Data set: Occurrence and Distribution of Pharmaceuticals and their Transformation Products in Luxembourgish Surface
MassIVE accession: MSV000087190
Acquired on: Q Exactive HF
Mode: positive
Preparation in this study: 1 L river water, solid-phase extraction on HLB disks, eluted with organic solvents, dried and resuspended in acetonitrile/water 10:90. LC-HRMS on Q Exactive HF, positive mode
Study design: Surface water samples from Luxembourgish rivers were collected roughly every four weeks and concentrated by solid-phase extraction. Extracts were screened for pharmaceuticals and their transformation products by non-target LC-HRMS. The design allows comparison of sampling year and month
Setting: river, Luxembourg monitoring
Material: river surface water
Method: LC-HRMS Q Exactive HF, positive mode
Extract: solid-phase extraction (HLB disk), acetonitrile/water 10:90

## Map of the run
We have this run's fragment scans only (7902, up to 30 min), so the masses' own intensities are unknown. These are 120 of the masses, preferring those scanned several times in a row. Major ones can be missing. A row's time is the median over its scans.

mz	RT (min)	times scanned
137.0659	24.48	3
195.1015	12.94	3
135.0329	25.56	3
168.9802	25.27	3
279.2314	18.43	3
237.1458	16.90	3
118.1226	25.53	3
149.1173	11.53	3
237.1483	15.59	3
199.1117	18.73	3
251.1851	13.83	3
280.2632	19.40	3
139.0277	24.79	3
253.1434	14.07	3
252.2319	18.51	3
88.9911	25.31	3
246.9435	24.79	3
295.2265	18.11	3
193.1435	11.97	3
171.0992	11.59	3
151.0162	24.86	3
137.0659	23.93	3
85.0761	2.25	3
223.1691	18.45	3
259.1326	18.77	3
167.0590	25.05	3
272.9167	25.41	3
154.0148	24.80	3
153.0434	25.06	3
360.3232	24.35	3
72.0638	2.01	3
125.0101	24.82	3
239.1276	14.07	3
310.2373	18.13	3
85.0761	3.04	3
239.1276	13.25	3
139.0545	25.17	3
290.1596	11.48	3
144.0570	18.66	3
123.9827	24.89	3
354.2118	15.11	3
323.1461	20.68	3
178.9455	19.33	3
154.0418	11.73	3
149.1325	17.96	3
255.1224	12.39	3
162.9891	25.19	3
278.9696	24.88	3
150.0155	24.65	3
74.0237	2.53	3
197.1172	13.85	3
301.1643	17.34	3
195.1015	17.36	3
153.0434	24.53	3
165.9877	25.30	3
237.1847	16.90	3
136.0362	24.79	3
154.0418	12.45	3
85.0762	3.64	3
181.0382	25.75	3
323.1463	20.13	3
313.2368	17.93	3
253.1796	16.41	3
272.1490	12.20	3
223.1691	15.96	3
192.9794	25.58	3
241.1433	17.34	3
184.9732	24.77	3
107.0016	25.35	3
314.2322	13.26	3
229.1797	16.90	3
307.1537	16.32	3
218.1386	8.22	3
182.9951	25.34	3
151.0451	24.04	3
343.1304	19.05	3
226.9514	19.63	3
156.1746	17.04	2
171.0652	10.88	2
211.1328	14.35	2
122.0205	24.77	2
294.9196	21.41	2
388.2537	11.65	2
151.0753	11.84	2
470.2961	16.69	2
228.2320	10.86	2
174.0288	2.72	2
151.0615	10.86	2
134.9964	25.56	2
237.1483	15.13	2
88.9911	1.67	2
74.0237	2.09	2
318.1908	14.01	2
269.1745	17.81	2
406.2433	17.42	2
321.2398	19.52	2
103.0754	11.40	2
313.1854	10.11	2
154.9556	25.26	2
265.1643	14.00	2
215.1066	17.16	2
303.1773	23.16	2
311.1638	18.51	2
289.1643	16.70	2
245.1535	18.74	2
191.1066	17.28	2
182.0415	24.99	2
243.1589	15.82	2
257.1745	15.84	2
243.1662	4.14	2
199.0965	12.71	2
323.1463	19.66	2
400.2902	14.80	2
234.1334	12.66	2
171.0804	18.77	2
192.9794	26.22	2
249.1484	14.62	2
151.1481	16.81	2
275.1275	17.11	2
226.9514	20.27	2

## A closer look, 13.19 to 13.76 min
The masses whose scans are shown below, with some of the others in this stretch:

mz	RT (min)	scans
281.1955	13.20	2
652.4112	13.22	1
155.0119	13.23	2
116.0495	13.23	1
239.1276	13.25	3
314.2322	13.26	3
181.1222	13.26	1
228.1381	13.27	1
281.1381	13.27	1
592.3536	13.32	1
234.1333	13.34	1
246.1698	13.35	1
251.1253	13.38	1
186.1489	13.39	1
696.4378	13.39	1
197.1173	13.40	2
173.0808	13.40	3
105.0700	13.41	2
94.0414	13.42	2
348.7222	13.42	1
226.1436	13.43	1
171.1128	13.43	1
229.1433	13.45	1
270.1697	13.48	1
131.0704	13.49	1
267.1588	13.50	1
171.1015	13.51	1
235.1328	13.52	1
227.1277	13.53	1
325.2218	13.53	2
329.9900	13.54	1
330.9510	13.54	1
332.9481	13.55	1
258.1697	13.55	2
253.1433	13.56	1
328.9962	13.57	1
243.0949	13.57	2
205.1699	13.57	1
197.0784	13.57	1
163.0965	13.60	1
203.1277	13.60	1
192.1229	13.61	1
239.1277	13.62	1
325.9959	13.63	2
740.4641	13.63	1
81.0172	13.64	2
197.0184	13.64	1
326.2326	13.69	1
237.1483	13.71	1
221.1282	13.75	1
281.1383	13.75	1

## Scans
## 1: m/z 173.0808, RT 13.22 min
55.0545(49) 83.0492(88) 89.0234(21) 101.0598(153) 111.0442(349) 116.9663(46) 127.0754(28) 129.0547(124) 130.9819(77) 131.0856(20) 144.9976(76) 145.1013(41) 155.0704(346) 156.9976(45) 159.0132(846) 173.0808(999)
Ion formula C8H13O4+; adduct and structure open. Possibly formed in the source.
Peak assignments: 173.0808 C8H13O4+ (precursor); 155.0704 C8H11O3+; 129.0547 C6H9O3+; 111.0442 C6H7O2+; 101.0598 C5H9O2+; 83.0492 C5H7O+; 55.0545 C4H7+

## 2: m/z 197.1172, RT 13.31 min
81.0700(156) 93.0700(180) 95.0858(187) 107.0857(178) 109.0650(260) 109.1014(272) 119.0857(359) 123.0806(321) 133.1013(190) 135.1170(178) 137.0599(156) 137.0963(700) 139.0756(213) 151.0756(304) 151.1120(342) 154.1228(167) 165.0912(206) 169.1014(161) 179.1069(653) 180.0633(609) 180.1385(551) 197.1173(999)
C11H17O3+; most likely C11H16O3 as [M+H]+. No structure assigned.
Peak assignments: 197.1173 C11H17O3+ (precursor); 179.1069 C11H15O2+; 165.0912 C10H13O2+; 151.1120 C10H15O+; 151.0756 C9H11O2+; 139.0756 C8H11O2+; 137.0963 C9H13O+; 137.0599 C8H9O2+; 135.1170 C10H15+; 133.1013 C10H13+; 123.0806 C8H11O+; 119.0857 C9H11+; 109.1014 C8H13+; 109.0650 C7H9O+; 107.0857 C8H11+; 95.0858 C7H11+; 93.0700 C7H9+; 81.0700 C6H9+

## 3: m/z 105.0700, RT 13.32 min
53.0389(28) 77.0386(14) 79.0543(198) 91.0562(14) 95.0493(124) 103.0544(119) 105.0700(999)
Ion formula C8H9+; adduct and structure open.

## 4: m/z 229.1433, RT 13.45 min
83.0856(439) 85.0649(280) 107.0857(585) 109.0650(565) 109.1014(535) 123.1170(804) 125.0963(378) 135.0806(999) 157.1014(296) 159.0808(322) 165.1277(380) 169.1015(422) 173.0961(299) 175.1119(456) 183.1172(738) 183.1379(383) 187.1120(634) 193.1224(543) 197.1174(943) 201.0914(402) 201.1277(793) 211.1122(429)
C12H21O4+; most likely C12H20O4 as [M+H]+. No structure assigned.
Peak assignments: 197.1174 C11H17O3+; 193.1224 C12H17O2+; 183.1379 C11H19O2+; 175.1119 C12H15O+; 165.1277 C11H17O+; 159.0808 C11H11O+; 157.1014 C12H13+; 135.0806 C9H11O+; 125.0963 C8H13O+; 123.1170 C9H15+; 109.1014 C8H13+; 109.0650 C7H9O+; 107.0857 C8H11+; 85.0649 C5H9O+; 83.0856 C6H11+

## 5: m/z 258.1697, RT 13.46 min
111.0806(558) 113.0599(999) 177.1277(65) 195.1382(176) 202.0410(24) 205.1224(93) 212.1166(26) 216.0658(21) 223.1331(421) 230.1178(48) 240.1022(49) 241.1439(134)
Ion formula C13H24NO4+; adduct and structure open.
Peak assignments: 241.1439 C13H21O4+; 223.1331 C13H19O3+; 205.1224 C13H17O2+; 195.1382 C12H19O2+; 177.1277 C12H17O+; 113.0599 C6H9O2+; 111.0806 C7H11O+

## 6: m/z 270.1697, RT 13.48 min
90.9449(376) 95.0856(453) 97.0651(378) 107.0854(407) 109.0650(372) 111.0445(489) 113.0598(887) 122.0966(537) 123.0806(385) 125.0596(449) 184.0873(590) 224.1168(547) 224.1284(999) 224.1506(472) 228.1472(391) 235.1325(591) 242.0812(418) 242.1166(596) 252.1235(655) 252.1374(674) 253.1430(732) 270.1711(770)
Ion formula C14H24NO4+; adduct and structure open.
Peak assignments: 270.1711 C14H24NO4+ (precursor); 253.1430 C14H21O4+; 235.1325 C14H19O3+; 224.1284 C12H18NO3+; 125.0596 C7H9O2+; 123.0806 C8H11O+; 113.0598 C6H9O2+; 111.0445 C6H7O2+; 109.0650 C7H9O+; 107.0854 C8H11+; 97.0651 C6H9O+; 95.0856 C7H11+

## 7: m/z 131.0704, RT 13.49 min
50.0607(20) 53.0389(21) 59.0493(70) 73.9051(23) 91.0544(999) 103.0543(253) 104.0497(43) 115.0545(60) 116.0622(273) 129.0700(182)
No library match. No formula scored well. By mass alone: 59.0493 C3H7O+.

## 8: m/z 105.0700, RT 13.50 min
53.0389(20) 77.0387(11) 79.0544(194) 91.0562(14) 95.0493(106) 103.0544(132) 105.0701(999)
Ion formula C8H9+; adduct and structure open.

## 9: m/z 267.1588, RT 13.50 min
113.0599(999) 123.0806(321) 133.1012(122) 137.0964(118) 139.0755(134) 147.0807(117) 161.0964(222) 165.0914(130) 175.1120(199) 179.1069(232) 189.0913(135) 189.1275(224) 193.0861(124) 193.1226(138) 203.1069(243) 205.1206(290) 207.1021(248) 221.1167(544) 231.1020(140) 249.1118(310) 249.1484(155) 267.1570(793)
Ion formula C15H23O4+; adduct and structure open.
Peak assignments: 267.1570 C15H23O4+ (precursor); 249.1484 C15H21O3+; 221.1167 C13H17O3+; 207.1021 C12H15O3+; 203.1069 C13H15O2+; 193.1226 C12H17O2+; 193.0861 C11H13O3+; 189.1275 C13H17O+; 189.0913 C12H13O2+; 179.1069 C11H15O2+; 175.1120 C12H15O+; 165.0914 C10H13O2+; 161.0964 C11H13O+; 147.0807 C10H11O+; 139.0755 C8H11O2+; 137.0964 C9H13O+; 133.1012 C10H13+; 123.0806 C8H11O+; 113.0599 C6H9O2+

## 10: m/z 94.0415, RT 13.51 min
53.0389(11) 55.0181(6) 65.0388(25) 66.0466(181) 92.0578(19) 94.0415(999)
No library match. No formula scored well. Losses from the precursor: CO to 66.0466. By mass alone: 65.0388 C5H5+, 53.0389 C4H5+.

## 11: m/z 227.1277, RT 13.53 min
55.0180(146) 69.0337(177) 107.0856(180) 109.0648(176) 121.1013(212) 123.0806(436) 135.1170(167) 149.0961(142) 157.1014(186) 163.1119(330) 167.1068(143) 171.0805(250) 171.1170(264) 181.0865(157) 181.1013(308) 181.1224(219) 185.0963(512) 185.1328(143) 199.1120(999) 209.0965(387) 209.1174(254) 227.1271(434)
C12H19O4+; most likely C12H18O4 as [M+H]+. No structure assigned.
Peak assignments: 227.1271 C12H19O4+ (precursor); 209.1174 C12H17O3+; 181.1224 C11H17O2+; 181.0865 C10H13O3+; 167.1068 C10H15O2+; 163.1119 C11H15O+; 149.0961 C10H13O+; 135.1170 C10H15+; 123.0806 C8H11O+; 121.1013 C9H13+; 109.0648 C7H9O+; 107.0856 C8H11+; 69.0337 C4H5O+; 55.0180 C3H3O+

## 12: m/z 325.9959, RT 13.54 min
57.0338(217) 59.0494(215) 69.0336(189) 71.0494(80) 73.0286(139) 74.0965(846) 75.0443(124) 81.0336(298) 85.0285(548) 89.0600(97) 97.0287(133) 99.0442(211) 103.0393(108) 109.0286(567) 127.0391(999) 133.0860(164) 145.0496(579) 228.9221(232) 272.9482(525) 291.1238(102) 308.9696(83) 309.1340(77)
Ion formula C8H15Cl3NO6+; adduct and structure open.
Peak assignments: 308.9696 C8H12Cl3O6+; 272.9482 C8H8Cl3O4+; 228.9221 C6H4Cl3O3+; 145.0496 C6H9O4+; 133.0860 C6H13O3+; 127.0391 C6H7O3+; 109.0286 C6H5O2+; 103.0393 C4H7O3+; 99.0442 C5H7O2+; 97.0287 C5H5O2+; 89.0600 C4H9O2+; 85.0285 C4H5O2+; 81.0336 C5H5O+; 75.0443 C3H7O2+; 73.0286 C3H5O2+; 71.0494 C4H7O+; 69.0336 C4H5O+; 59.0494 C3H7O+; 57.0338 C3H5O+

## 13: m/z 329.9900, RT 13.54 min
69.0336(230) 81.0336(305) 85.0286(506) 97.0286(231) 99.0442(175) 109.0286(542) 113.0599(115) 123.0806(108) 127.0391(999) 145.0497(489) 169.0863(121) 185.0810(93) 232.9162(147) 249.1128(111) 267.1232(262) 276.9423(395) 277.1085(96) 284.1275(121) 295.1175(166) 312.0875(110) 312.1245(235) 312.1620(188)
Formula C8H10BrF2N3O4 ([M+H]+), rings plus double bonds: 4. No structure assigned.
Peak assignments: 276.9423 C8H4BrF2N2O2+; 145.0497 C6H9O4+; 127.0391 C6H7O3+; 113.0599 C6H9O2+; 109.0286 C6H5O2+; 99.0442 C5H7O2+; 97.0286 C5H5O2+; 85.0286 C4H5O2+; 81.0336 C5H5O+; 69.0336 C4H5O+

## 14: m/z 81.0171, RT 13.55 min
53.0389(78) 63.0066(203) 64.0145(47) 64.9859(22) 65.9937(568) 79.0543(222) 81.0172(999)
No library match. No formula scored well. Losses from the precursor: H2O to 63.0066.

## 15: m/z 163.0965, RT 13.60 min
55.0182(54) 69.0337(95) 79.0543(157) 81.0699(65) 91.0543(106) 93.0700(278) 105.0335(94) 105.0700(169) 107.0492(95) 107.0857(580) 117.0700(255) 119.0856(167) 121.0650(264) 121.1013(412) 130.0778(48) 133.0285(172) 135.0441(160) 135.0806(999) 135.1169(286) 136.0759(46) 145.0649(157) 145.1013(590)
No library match. No formula scored well.

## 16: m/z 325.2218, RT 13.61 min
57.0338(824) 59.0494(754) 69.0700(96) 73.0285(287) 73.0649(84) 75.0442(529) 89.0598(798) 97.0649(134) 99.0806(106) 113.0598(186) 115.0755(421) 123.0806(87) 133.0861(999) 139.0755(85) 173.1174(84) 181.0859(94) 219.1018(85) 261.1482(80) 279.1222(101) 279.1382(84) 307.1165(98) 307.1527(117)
C15H33O7+; most likely C15H32O7 as [M+H]+. No structure assigned.
Peak assignments: 173.1174 C9H17O3+; 139.0755 C8H11O2+; 133.0861 C6H13O3+; 123.0806 C8H11O+; 115.0755 C6H11O2+; 113.0598 C6H9O2+; 99.0806 C6H11O+; 97.0649 C6H9O+; 89.0598 C4H9O2+; 75.0442 C3H7O2+; 73.0649 C4H9O+; 73.0285 C3H5O2+; 69.0700 C5H9+; 59.0494 C3H7O+; 57.0338 C3H5O+

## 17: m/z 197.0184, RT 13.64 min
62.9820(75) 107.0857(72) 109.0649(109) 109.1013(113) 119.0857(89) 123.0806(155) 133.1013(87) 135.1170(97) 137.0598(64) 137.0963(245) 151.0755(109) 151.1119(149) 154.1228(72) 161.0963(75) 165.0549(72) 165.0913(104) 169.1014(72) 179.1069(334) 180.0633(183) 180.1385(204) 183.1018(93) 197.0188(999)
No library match. No formula scored well.

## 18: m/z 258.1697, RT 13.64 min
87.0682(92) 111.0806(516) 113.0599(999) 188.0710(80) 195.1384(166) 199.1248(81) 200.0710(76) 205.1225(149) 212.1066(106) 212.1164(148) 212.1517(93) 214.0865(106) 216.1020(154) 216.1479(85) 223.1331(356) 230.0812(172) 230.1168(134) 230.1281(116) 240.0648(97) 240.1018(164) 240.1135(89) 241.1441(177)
Tentative composition C13H24NO4+.
Peak assignments: 241.1441 C13H21O4+; 223.1331 C13H19O3+; 205.1225 C13H17O2+; 195.1384 C12H19O2+; 113.0599 C6H9O2+; 111.0806 C7H11O+

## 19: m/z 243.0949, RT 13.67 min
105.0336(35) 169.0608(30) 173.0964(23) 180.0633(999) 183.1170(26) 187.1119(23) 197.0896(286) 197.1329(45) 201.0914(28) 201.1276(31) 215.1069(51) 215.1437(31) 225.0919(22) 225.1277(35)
Tentative composition C8H14F3N2O3+. The call may need more than this one scan.
Structure candidates for C8H13F3N2O3 [M+H]+, most likely first: N(6)-trifluoroacetyl-lysine, NC(CCCCNC(=O)C(F)(F)F)C(=O)O 0.33; other 0.67
Peak assignments: 197.0896 C7H12F3N2O+; 180.0633 C7H9F3NO+

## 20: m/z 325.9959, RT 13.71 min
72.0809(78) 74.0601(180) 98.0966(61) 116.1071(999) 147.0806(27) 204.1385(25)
Ion formula C8H15Cl3NO6+; adduct and structure open. A better scan would help confirm this.

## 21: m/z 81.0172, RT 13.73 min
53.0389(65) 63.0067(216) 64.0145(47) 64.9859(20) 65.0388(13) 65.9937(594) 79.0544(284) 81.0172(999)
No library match. No formula scored well. Losses from the precursor: H2O to 63.0067.

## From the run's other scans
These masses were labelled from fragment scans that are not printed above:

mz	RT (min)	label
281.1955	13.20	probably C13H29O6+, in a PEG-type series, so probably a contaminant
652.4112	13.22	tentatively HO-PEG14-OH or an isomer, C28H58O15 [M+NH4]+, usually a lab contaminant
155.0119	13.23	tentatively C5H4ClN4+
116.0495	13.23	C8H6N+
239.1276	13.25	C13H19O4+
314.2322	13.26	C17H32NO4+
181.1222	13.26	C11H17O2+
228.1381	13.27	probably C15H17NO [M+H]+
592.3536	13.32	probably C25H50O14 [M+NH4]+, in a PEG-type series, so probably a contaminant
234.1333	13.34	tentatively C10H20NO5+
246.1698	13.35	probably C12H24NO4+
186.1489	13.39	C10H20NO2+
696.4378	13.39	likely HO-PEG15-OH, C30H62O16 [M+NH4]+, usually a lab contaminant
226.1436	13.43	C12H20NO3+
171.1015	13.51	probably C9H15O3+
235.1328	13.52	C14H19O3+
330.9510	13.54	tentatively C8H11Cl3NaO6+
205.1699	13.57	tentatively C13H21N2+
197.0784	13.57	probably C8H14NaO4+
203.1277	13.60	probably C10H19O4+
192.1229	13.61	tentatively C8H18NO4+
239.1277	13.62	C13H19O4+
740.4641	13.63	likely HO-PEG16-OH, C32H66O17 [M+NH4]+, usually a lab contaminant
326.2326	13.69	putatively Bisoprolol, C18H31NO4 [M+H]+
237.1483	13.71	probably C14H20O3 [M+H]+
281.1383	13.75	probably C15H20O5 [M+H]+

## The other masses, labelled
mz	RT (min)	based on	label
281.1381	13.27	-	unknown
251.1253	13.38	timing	probably [M+Na]+ of the molecule that gives 229.1433 (C12H20O4)
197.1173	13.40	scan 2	probably C11H16O3 [M+H]+
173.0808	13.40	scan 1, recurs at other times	probably C8H13O4+ (perhaps background, or a peak's tail)
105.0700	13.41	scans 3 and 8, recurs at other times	probably C8H9+ (perhaps background, or a peak's tail)
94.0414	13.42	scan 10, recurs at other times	unknown (perhaps background, or a peak's tail)
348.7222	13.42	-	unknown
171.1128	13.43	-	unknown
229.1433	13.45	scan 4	probably C12H20O4 [M+H]+
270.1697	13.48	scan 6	C14H24NO4+
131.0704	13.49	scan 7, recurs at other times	unknown (perhaps background, or a peak's tail)
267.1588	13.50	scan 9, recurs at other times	C15H23O4+ (perhaps background, or a peak's tail)
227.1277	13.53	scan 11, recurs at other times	probably C12H18O4 [M+H]+ (perhaps background, or a peak's tail)
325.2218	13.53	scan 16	probably C15H32O7 [M+H]+, in a PEG-type series, so probably a contaminant
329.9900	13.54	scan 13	probably C8H10BrF2N3O4 [M+H]+
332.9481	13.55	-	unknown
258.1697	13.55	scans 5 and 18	C13H24NO4+
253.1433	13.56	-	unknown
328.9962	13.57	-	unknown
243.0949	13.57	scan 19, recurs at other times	tentatively C8H14F3N2O3+ (perhaps background, or a peak's tail)
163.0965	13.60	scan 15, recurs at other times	unknown (perhaps background, or a peak's tail)
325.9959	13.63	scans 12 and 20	C8H15Cl3NO6+
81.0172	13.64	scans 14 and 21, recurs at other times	unknown (perhaps background, or a peak's tail)
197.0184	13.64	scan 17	unknown
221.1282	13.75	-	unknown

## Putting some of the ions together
- At 13.45 min, 2 masses probably come from one molecule, C12H20O4: 229.1433 [M+H]+ and 251.1253 [M+Na]+.